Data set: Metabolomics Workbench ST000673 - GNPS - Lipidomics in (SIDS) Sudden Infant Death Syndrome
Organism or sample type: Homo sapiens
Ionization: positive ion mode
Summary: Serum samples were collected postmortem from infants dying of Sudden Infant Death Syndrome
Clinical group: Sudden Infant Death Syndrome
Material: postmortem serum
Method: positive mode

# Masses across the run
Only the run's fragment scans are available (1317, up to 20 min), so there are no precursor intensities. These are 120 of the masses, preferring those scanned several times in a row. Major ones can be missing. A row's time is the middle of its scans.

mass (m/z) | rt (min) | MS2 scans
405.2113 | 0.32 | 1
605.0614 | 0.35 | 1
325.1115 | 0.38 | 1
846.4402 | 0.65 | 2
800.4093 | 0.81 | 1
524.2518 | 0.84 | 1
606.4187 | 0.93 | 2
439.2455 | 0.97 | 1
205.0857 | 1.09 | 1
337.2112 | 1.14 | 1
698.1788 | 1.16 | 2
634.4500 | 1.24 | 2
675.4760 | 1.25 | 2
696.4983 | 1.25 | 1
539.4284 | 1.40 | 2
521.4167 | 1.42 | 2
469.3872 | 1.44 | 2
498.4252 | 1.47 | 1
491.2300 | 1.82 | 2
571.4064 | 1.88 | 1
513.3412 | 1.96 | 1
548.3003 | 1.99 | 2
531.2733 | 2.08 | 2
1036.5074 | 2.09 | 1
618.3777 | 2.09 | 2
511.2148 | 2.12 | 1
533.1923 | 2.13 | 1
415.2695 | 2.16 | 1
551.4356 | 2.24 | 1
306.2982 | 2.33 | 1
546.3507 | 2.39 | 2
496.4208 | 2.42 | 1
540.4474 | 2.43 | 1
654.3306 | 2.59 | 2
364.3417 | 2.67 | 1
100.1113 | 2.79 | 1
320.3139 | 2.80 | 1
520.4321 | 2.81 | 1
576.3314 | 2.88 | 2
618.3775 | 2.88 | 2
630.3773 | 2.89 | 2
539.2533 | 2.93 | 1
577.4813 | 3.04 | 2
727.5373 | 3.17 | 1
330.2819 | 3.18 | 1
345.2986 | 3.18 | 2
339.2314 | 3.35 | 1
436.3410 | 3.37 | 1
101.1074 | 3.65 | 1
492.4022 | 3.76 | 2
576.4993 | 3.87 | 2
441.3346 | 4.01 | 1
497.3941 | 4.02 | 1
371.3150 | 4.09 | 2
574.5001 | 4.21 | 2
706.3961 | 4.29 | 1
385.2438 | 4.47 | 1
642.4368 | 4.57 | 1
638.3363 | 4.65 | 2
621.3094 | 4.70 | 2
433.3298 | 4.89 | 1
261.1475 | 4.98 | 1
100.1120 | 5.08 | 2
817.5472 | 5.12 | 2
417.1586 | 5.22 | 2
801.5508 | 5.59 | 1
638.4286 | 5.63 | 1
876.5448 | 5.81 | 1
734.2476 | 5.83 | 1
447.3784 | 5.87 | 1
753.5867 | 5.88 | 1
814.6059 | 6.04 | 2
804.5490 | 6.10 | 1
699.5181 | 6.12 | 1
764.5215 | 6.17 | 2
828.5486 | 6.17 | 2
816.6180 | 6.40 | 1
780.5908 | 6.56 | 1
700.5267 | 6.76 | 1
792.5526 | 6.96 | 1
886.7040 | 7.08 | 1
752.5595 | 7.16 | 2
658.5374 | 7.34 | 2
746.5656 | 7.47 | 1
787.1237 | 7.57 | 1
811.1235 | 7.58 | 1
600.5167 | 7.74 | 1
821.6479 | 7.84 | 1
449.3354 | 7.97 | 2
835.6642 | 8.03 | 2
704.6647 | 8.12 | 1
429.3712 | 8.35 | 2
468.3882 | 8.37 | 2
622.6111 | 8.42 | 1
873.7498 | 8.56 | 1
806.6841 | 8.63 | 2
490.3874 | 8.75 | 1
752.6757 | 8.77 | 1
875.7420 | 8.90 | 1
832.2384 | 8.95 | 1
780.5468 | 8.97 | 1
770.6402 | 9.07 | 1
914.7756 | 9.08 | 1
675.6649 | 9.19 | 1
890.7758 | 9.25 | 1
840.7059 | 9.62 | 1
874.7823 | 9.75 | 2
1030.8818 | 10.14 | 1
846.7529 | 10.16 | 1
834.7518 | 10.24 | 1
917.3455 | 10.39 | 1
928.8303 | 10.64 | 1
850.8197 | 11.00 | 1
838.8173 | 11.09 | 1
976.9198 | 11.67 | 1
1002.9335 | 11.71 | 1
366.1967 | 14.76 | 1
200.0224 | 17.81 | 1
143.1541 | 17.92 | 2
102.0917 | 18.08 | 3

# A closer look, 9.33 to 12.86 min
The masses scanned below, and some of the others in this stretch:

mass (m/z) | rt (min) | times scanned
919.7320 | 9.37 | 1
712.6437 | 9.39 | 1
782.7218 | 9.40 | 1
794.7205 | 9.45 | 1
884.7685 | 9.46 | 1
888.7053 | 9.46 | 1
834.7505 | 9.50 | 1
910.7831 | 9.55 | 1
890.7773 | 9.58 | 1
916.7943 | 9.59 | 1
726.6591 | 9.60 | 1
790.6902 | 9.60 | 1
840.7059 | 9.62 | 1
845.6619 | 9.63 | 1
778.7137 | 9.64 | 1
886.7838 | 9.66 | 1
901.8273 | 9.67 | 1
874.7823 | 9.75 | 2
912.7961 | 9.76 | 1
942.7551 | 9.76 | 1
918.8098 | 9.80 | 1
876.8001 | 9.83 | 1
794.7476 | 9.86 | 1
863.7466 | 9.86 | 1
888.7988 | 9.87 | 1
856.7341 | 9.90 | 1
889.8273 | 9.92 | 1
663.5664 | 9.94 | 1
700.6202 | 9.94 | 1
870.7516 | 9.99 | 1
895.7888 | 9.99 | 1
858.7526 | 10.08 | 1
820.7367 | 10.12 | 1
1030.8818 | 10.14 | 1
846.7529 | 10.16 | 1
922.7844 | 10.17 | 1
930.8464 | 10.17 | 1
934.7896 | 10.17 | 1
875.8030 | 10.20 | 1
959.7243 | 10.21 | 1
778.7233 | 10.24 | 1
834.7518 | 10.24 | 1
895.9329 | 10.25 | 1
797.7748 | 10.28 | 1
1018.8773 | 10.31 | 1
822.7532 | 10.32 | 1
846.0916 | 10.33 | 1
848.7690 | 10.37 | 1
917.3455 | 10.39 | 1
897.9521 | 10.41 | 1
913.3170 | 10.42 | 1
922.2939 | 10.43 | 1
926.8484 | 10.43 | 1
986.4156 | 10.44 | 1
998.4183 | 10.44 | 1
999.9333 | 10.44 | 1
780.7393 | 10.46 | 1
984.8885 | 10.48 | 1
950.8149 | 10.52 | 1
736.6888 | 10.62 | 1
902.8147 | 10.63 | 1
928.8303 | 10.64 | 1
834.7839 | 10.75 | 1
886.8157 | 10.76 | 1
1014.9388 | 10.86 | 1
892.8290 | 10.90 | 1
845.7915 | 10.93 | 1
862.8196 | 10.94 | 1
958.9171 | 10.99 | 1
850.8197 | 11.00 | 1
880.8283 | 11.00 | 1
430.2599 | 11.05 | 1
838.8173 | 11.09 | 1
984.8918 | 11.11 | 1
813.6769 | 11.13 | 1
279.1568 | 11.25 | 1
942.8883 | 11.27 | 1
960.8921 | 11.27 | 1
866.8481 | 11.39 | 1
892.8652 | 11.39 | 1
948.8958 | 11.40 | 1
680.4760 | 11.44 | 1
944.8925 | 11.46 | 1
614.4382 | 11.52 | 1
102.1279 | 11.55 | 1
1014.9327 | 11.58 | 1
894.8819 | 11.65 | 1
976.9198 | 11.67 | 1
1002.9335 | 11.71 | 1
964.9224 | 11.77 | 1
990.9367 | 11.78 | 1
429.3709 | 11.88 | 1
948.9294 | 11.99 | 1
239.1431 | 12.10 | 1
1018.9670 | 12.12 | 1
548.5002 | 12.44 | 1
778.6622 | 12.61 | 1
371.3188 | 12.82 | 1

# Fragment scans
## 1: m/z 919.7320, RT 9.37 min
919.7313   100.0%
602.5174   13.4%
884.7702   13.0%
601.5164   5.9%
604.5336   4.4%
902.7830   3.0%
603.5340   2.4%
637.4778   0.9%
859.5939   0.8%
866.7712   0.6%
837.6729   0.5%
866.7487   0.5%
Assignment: The ion is C57H100NaO7+. This ion alone may not settle the call.

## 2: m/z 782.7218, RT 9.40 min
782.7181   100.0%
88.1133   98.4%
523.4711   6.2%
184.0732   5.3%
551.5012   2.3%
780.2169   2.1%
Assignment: The ion is C48H96NO6+.

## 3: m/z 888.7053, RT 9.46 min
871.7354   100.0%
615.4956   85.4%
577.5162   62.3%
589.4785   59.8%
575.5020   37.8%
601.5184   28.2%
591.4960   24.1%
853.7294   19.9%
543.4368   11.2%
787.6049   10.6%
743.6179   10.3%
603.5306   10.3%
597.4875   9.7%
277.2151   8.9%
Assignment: The ion is C57H94NO6+. Class: Glycerolipids.
Peaks:
  m/z 743.6179 C47H83O6+
  m/z 615.4956 C39H67O5+
  m/z 603.5306 C39H71O4+
  m/z 601.5184 C39H69O4+
  m/z 597.4875 C39H65O4+
  m/z 591.4960 C37H67O5+
  m/z 577.5162 C37H69O4+
  m/z 575.5020 C37H67O4+
  m/z 277.2151 C18H29O2+

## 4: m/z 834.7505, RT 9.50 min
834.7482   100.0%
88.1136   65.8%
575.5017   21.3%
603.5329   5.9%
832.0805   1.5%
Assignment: The ion is C52H100NO6+.

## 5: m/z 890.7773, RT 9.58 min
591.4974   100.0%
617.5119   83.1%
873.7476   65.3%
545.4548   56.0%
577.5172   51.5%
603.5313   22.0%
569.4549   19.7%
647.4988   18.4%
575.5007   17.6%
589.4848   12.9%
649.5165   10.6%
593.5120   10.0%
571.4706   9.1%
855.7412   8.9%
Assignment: Best ion formula, uncertain: C55H104NO7+.
Peaks:
  m/z 855.7412 C55H99O6+ loss of H2O + NH3
  m/z 617.5119 C39H69O5+
  m/z 603.5313 C39H71O4+
  m/z 593.5120 C37H69O5+
  m/z 591.4974 C37H67O5+
  m/z 589.4848 C37H65O5+
  m/z 577.5172 C37H69O4+
  m/z 575.5007 C37H67O4+
  m/z 545.4548 C35H61O4+

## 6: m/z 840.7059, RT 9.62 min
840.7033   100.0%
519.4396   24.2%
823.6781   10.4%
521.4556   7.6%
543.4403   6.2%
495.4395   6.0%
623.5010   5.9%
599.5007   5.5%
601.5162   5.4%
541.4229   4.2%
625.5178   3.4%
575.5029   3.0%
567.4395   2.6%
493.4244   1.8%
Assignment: Lipid: TG 50:6 (C53H90O6, [M+NH4]+).
Peaks:
  m/z 840.7033 C53H94NO6+ (precursor)
  m/z 823.6781 C53H91O6+ loss of NH3
  m/z 625.5178 C41H69O4+
  m/z 623.5010 C41H67O4+
  m/z 601.5162 C39H69O4+
  m/z 599.5007 C39H67O4+
  m/z 575.5029 C37H67O4+
  m/z 567.4395 C37H59O4+
  m/z 543.4403 C35H59O4+
  m/z 541.4229 C35H57O4+
  m/z 521.4556 C33H61O4+
  m/z 519.4396 C33H59O4+
  m/z 495.4395 C31H59O4+
  m/z 493.4244 C31H57O4+

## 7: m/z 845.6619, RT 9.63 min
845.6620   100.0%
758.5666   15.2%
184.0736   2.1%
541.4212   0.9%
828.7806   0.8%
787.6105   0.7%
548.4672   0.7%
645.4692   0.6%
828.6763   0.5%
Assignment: Appears at about the same time as scan 6, and the two masses fit one molecule, C53H90O6, as [M+NH4]+ there and [M+Na]+ here. So this ion is probably C53H90NaO6+.

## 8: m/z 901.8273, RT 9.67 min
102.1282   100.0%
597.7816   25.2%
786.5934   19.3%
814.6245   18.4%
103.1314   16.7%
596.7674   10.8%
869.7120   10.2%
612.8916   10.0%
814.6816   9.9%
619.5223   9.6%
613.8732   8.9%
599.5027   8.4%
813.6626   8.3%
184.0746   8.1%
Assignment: Fragments with one fitting formula: 102.1282 C6H16N+.

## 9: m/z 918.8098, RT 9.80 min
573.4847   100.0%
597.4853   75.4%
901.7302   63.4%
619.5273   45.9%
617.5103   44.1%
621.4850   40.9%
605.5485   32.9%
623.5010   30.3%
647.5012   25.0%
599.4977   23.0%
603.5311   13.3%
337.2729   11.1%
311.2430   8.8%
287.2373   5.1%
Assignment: Best ion formula, uncertain: C57H108NO7+.

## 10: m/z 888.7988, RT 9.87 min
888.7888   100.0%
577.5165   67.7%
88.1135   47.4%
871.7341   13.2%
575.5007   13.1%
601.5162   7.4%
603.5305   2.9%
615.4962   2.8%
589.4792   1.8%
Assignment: Likely formula C56H102O6 ([M+NH4]+, ion C56H106NO6+).
Peaks:
  m/z 601.5162 C39H69O4+
  m/z 577.5165 C37H69O4+
  m/z 575.5007 C37H67O4+

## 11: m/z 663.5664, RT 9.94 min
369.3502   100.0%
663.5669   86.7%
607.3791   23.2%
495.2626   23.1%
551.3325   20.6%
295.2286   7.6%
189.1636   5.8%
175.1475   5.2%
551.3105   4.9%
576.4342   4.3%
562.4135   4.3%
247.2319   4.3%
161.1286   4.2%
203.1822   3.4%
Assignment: Likely formula C45H74O3 ([M+H]+, ion C45H75O3+). Class: Steroids and steroid derivatives.
Peaks:
  m/z 663.5669 C45H75O3+ (precursor)
  m/z 369.3502 C27H45+
  m/z 189.1636 C14H21+
  m/z 175.1475 C13H19+

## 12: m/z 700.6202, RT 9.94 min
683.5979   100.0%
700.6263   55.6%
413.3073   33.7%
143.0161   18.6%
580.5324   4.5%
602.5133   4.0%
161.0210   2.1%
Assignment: Tentatively octadecyl 3-(3-octadecoxy-3-oxopropyl)sulfanylpropanoate, CCCCCCCCCCCCCCCCCCOC(=O)CCSCCC(=O)OCCCCCCCCCCCCCCCCCC or a related isomer (C42H82O4S, [M+NH4]+).
Peaks:
  m/z 700.6263 C42H86NO4S+ (precursor)
  m/z 683.5979 C42H83O4S+ loss of NH3
  m/z 580.5324 C36H70NO4+
  m/z 143.0161 C6H7O2S+

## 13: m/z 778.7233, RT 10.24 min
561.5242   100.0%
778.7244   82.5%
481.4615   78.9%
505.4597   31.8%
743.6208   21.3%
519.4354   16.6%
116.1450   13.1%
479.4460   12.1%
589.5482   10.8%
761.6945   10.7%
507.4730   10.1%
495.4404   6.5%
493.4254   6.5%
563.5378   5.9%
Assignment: Best ion formula, uncertain: C49H96NO5+.
Peaks:
  m/z 778.7244 C49H96NO5+ (precursor)
  m/z 563.5378 C37H71O3+
  m/z 561.5242 C37H69O3+
  m/z 505.4597 C33H61O3+
  m/z 495.4404 C31H59O4+
  m/z 493.4254 C31H57O4+
  m/z 481.4615 C31H61O3+
  m/z 479.4460 C31H59O3+

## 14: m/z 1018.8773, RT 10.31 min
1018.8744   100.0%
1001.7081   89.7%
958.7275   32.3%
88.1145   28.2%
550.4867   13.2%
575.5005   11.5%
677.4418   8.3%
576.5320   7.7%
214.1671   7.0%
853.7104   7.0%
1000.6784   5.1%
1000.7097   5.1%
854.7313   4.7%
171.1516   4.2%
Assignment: Best ion formula, uncertain: C64H117NNaO6+. This ion alone may not settle the call.

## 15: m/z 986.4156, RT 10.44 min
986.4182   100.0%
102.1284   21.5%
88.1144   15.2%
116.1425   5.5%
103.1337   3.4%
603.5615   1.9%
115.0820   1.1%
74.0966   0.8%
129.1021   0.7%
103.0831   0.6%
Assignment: Fragments with one fitting formula: 116.1425 C7H18N+, 102.1284 C6H16N+.

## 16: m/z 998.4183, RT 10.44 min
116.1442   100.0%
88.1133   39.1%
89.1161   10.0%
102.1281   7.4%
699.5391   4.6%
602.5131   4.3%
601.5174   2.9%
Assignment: Fragments with one fitting formula: 116.1442 C7H18N+, 102.1281 C6H16N+.

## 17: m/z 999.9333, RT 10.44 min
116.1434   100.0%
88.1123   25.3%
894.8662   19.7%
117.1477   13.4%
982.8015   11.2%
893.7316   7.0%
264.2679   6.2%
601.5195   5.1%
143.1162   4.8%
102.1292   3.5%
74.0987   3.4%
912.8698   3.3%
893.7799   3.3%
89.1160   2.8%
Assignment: Fragments with one fitting formula: 116.1434 C7H18N+, 88.1123 C5H14N+.

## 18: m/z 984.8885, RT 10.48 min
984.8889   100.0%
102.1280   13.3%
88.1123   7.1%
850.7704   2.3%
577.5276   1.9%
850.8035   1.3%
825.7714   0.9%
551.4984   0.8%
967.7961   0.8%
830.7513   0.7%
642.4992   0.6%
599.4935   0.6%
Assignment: Best ion formula, uncertain: C63H118NO6+. Class: Glycerolipids.
Peaks:
  m/z 984.8889 C63H118NO6+ (precursor)
  m/z 850.8035 C57H104NO3+
  m/z 825.7714 C55H101O4+

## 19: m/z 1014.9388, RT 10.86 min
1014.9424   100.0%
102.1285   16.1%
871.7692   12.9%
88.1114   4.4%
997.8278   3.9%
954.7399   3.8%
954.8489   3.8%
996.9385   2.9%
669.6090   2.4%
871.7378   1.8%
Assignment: Best ion formula, uncertain: C65H124NO6+.
Peaks:
  m/z 1014.9424 C65H124NO6+ (precursor)
  m/z 871.7692 C56H103O6+
  m/z 669.6090 C44H79NO3+•
  m/z 102.1285 C6H16N+
  m/z 88.1114 C5H14N+

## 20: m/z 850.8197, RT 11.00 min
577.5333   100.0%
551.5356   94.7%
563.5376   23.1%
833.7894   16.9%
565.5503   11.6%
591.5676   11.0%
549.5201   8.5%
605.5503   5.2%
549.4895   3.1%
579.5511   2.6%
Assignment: The ion is C54H108NO5+. This scan alone may not settle the call.

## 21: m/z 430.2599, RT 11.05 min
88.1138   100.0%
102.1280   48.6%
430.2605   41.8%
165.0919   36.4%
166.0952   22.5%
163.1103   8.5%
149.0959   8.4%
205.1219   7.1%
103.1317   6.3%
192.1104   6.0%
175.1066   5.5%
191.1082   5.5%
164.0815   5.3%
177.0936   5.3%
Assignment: Fragments with one fitting formula: 165.0919 C10H13O2+, 102.1280 C6H16N+.

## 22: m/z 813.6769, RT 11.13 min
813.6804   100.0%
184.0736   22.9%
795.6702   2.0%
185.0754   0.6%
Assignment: Best ion formula, uncertain: C47H94N2O6P+. This scan alone may not settle the call.
Peaks:
  m/z 813.6804 C47H94N2O6P+ (precursor)
  m/z 795.6702 C47H92N2O5P+ loss of H2O
  m/z 184.0736 C5H15NO4P+

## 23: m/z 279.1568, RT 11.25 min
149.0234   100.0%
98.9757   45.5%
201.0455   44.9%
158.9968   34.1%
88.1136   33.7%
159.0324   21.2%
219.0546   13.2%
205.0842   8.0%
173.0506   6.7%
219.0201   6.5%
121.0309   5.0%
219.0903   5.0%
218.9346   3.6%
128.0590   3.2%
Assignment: Reads as calcium adduct ion (CaC10H27N2O4+).

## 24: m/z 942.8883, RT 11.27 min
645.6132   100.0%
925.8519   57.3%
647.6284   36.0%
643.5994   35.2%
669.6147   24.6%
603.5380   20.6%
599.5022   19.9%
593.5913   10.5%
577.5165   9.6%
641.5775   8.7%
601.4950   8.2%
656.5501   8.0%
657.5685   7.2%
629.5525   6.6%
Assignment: Best ion formula, uncertain: C61H116NO5+. This ion alone may not settle the call.

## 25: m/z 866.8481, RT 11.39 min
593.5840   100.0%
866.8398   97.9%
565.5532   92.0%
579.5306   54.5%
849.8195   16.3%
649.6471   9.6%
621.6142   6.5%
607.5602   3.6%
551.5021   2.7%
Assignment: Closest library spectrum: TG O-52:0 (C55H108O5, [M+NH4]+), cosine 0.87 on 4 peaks; too weak to name it. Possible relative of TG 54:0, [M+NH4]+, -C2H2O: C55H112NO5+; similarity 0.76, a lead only.

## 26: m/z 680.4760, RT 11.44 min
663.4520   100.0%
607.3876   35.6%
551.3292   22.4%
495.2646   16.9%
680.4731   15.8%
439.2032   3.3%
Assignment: Likely Tris(2,4-di-tert-butylphenyl)phosphate, CC(C)(C)c1ccc(OP(=O)(Oc2ccc(C(C)(C)C)cc2C(C)(C)C)Oc2ccc(C(C)(C)C)cc2C(C)(C)C)c(C(C)(C)C)c1 or a close isomer (C42H63O4P, [M+NH4]+). Class: Organic phosphoric acids and derivatives.
Candidates for C42H63O4P [M+NH4]+, with the chance of each:
  0.36 Tris(2,4-di-tert-butylphenyl)phosphate, CC(C)(C)c1ccc(OP(=O)(Oc2ccc(C(C)(C)C)cc2C(C)(C)C)Oc2ccc(C(C)(C)C)cc2C(C)(C)C)c(C(C)(C)C)c1
  0.04 tris(3,5-ditert-butylphenyl) phosphate, CC(C)(C)c1cc(OP(=O)(Oc2cc(C(C)(C)C)cc(C(C)(C)C)c2)Oc2cc(C(C)(C)C)cc(C(C)(C)C)c2)cc(C(C)(C)C)c1
  0.60 not listed
Peaks:
  m/z 680.4731 C42H67NO4P+ (precursor)
  m/z 663.4520 C42H64O4P+ loss of NH3
  m/z 607.3876 C38H56O4P+ loss of C4H11N
  m/z 551.3292 C34H48O4P+
  m/z 495.2646 C30H40O4P+

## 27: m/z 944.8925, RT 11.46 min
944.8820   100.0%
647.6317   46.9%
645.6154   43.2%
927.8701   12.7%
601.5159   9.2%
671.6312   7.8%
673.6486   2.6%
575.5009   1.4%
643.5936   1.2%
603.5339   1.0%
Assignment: Best ion formula, uncertain: C61H118NO5+.
Peaks:
  m/z 927.8701 C61H115O5+ loss of NH3
  m/z 673.6486 C45H85O3+
  m/z 671.6312 C45H83O3+
  m/z 647.6317 C43H83O3+
  m/z 645.6154 C43H81O3+

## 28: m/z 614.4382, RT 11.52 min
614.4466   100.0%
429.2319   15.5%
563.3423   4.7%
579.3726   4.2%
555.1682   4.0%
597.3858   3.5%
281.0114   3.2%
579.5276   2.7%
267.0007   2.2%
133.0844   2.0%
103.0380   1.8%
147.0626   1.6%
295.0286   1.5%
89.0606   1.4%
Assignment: Fragments with one fitting formula: 103.0380 C4H7O3+, 89.0606 C4H9O2+.

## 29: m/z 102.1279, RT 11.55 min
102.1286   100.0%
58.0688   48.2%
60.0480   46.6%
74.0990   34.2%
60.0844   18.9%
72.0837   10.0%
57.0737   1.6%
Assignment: Best ion formula, uncertain: C6H16N+. Some main peaks are unassigned, so the spectrum may be mixed.

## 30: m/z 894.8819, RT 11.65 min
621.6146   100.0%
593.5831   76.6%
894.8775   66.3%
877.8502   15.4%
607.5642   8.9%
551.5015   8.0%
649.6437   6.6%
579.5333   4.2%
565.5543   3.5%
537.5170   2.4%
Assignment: Tentative: TG O-54:0 (C57H112O5, [M+NH4]+). Belongs to ether triacylglycerol.
Peaks:
  m/z 894.8775 C57H116NO5+ (precursor)
  m/z 621.6146 C41H81O3+
  m/z 593.5831 C39H77O3+
  m/z 565.5543 C37H73O3+

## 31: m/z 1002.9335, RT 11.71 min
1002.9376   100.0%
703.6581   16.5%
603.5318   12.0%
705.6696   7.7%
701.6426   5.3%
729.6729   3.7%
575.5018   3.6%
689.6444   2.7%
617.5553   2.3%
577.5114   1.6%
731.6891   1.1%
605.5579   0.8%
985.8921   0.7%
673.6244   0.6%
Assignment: [M+NH4]+ of TG 61:2, C64H120O6 (rule-based lipid annotation).
Peaks:
  m/z 1002.9376 C64H124NO6+ (precursor)
  m/z 731.6891 C48H91O4+
  m/z 729.6729 C48H89O4+
  m/z 703.6581 C46H87O4+
  m/z 701.6426 C46H85O4+
  m/z 689.6444 C45H85O4+
  m/z 603.5318 C39H71O4+
  m/z 575.5018 C37H67O4+

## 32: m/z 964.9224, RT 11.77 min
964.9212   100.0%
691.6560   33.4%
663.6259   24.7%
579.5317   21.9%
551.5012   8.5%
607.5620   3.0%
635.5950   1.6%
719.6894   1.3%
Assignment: triacylglycerol; TG 58:0; C61H118O6; [M+NH4]+.
Peaks:
  m/z 964.9212 C61H122NO6+ (precursor)
  m/z 719.6894 C47H91O4+
  m/z 691.6560 C45H87O4+
  m/z 663.6259 C43H83O4+
  m/z 635.5950 C41H79O4+
  m/z 607.5620 C39H75O4+
  m/z 579.5317 C37H71O4+
  m/z 551.5012 C35H67O4+

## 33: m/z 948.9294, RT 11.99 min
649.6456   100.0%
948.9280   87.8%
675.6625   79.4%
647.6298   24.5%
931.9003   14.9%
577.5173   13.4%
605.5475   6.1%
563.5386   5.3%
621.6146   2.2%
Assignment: Best ion formula, uncertain: C61H122NO5+.
Peaks:
  m/z 948.9280 C61H122NO5+ (precursor)
  m/z 931.9003 C61H119O5+ loss of NH3
  m/z 675.6625 C45H87O3+
  m/z 649.6456 C43H85O3+
  m/z 647.6298 C43H83O3+
  m/z 563.5386 C37H71O3+

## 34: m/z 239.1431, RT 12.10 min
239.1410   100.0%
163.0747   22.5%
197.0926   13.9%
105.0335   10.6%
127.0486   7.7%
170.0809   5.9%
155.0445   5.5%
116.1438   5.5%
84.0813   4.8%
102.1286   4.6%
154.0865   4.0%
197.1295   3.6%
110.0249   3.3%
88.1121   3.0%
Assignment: Fragments with one fitting formula: 116.1438 C7H18N+, 102.1286 C6H16N+, 88.1121 C5H14N+.

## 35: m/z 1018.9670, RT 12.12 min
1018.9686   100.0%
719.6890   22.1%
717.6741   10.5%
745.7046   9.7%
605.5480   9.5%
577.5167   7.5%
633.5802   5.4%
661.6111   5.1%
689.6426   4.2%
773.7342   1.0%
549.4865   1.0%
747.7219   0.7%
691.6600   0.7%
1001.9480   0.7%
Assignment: Level 3: TG 62:1 | C65H124O6 | [M+NH4]+.
Peaks:
  m/z 1018.9686 C65H128NO6+ (precursor)
  m/z 773.7342 C51H97O4+
  m/z 745.7046 C49H93O4+
  m/z 719.6890 C47H91O4+
  m/z 717.6741 C47H89O4+
  m/z 689.6426 C45H85O4+
  m/z 661.6111 C43H81O4+
  m/z 633.5802 C41H77O4+
  m/z 605.5480 C39H73O4+
  m/z 577.5167 C37H69O4+

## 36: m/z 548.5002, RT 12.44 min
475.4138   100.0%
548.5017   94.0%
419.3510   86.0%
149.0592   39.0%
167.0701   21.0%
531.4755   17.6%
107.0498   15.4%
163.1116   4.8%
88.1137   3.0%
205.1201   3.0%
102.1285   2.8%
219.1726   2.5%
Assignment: Likely Irganox 1076, CCCCCCCCCCCCCCCCCCOC(=O)CCc1cc(C(C)(C)C)c(O)c(C(C)(C)C)c1 or a close isomer (C35H62O3, [M+NH4]+). Class: Fatty Acyls.
Candidates for C35H62O3 [M+NH4]+, with the chance of each:
  0.39 Irganox 1076, CCCCCCCCCCCCCCCCCCOC(=O)CCc1cc(C(C)(C)C)c(O)c(C(C)(C)C)c1
  0.03 octadecyl 3-(2,3-ditert-butyl-4-hydroxyphenyl)propanoate, CCCCCCCCCCCCCCCCCCOC(=O)CCc1ccc(O)c(C(C)(C)C)c1C(C)(C)C
  0.58 not listed
Peaks:
  m/z 548.5017 C35H66NO3+ (precursor)
  m/z 531.4755 C35H63O3+ loss of NH3
  m/z 475.4138 C31H55O3+ loss of C4H11N
  m/z 419.3510 C27H47O3+
  m/z 167.0701 C9H11O3+
  m/z 163.1116 C11H15O+
  m/z 149.0592 C9H9O2+
  m/z 107.0498 C7H7O+

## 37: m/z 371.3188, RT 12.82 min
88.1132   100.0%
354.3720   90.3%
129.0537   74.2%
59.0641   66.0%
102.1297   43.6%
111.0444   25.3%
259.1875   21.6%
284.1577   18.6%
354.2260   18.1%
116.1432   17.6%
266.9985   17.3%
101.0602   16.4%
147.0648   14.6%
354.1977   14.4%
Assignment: Fragments with one fitting formula: 116.1432 C7H18N+, 111.0444 C6H7O2+, 101.0602 C5H9O2+.

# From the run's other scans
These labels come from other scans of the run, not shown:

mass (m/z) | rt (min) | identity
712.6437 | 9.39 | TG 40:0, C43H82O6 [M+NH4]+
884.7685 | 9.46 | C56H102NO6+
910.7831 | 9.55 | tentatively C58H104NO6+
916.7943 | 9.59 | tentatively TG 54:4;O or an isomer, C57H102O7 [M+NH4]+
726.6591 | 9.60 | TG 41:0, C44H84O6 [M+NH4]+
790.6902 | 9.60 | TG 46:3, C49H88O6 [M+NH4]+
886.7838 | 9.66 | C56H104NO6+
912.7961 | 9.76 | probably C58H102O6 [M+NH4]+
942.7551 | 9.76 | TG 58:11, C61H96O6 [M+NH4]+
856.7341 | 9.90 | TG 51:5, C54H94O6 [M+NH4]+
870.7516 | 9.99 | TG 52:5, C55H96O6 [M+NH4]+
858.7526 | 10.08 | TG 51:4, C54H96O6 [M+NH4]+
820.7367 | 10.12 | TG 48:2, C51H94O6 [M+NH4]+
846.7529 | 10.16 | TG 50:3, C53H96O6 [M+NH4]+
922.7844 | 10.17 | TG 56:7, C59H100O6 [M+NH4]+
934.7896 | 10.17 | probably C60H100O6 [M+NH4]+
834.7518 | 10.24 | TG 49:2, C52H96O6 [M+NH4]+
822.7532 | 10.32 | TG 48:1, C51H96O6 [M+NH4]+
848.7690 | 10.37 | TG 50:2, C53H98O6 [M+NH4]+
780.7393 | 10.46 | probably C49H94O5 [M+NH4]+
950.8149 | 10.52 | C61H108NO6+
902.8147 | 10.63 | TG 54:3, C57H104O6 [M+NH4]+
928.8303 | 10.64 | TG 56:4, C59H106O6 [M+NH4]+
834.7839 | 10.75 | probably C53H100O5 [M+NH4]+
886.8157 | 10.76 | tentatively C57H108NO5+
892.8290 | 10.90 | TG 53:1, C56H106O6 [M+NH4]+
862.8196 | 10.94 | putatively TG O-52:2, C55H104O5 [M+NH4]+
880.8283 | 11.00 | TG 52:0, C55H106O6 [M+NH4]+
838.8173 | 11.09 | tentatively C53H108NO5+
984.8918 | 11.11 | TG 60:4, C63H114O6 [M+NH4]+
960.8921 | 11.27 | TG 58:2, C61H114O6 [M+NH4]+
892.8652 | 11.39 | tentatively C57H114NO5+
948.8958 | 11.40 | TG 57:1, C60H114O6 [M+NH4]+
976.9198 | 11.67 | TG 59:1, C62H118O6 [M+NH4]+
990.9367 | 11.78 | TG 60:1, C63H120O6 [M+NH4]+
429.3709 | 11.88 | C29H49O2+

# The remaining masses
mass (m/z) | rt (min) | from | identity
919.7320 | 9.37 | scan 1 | probably C57H100NaO7+
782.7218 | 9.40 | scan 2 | probably C48H96NO6+
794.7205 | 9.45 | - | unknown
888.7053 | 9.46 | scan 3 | C57H94NO6+
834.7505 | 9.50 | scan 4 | probably C52H100NO6+
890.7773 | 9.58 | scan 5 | tentatively C55H104NO7+
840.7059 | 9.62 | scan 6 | TG 50:6, C53H90O6 [M+NH4]+
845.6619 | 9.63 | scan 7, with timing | probably [M+Na]+ of the molecule that gives 840.7059 (TG 50:6)
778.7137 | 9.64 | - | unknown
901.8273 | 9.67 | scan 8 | unknown
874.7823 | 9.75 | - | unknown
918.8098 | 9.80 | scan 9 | tentatively C57H108NO7+
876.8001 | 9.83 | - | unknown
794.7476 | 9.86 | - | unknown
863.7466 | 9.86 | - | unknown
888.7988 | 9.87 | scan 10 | probably C56H102O6 [M+NH4]+
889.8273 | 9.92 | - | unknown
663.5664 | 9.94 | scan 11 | probably C45H74O3 [M+H]+
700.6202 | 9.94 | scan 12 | tentatively octadecyl 3-(3-octadecoxy-3-oxopropyl)sulfanylpropanoate or an isomer, C42H82O4S [M+NH4]+, usually a lab contaminant
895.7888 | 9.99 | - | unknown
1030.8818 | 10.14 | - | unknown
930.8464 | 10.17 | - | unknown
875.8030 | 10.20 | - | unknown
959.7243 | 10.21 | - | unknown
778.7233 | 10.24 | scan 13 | tentatively C49H96NO5+
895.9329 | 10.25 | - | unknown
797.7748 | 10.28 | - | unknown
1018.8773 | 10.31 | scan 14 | tentatively C64H117NNaO6+
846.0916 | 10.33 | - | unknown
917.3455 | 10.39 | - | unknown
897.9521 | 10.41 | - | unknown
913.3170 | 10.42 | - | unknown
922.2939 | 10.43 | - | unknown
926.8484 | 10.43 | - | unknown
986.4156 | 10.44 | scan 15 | unknown
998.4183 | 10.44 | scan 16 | unknown
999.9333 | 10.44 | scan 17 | unknown
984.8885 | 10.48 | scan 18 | tentatively C63H118NO6+
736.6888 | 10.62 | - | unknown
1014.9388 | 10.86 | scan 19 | tentatively C65H124NO6+
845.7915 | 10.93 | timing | probably [M+H]+ of the molecule that gives 862.8196 (putatively TG O-52:2)
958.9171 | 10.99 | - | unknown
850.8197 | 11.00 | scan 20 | probably C54H108NO5+
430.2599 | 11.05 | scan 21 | unknown
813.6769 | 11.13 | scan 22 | tentatively C47H94N2O6P+
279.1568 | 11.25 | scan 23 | probably a calcium adduct ion
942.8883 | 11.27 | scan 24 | tentatively C61H116NO5+
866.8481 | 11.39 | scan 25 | unknown
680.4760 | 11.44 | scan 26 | likely Tris(2,4-di-tert-butylphenyl)phosphate or an isomer, C42H63O4P [M+NH4]+, usually a lab contaminant
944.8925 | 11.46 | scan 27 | tentatively C61H118NO5+
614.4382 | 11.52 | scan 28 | unknown
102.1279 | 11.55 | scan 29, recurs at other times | tentatively C6H16N+ (the spectrum may be mixed) (perhaps background, or a peak's tail)
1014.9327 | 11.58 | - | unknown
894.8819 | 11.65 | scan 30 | tentatively TG O-54:0 or an isomer, C57H112O5 [M+NH4]+
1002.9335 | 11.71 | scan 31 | TG 61:2, C64H120O6 [M+NH4]+
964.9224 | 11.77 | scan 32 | TG 58:0, C61H118O6 [M+NH4]+
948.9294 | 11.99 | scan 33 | tentatively C61H122NO5+
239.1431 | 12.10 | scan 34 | unknown
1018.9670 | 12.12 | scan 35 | TG 62:1, C65H124O6 [M+NH4]+
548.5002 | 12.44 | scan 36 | likely Irganox 1076 or an isomer, C35H62O3 [M+NH4]+, usually a lab contaminant
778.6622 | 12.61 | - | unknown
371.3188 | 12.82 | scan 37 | unknown

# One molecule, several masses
- At 9.62 min, 2 masses probably come from one molecule, TG 50:6 (C53H90O6): 840.7059 [M+NH4]+ and 845.6619 [M+Na]+.
- At 10.94 min, 2 masses probably come from one molecule, putatively TG O-52:2 (C55H104O5): 862.8196 [M+NH4]+ and 845.7915 [M+H]+.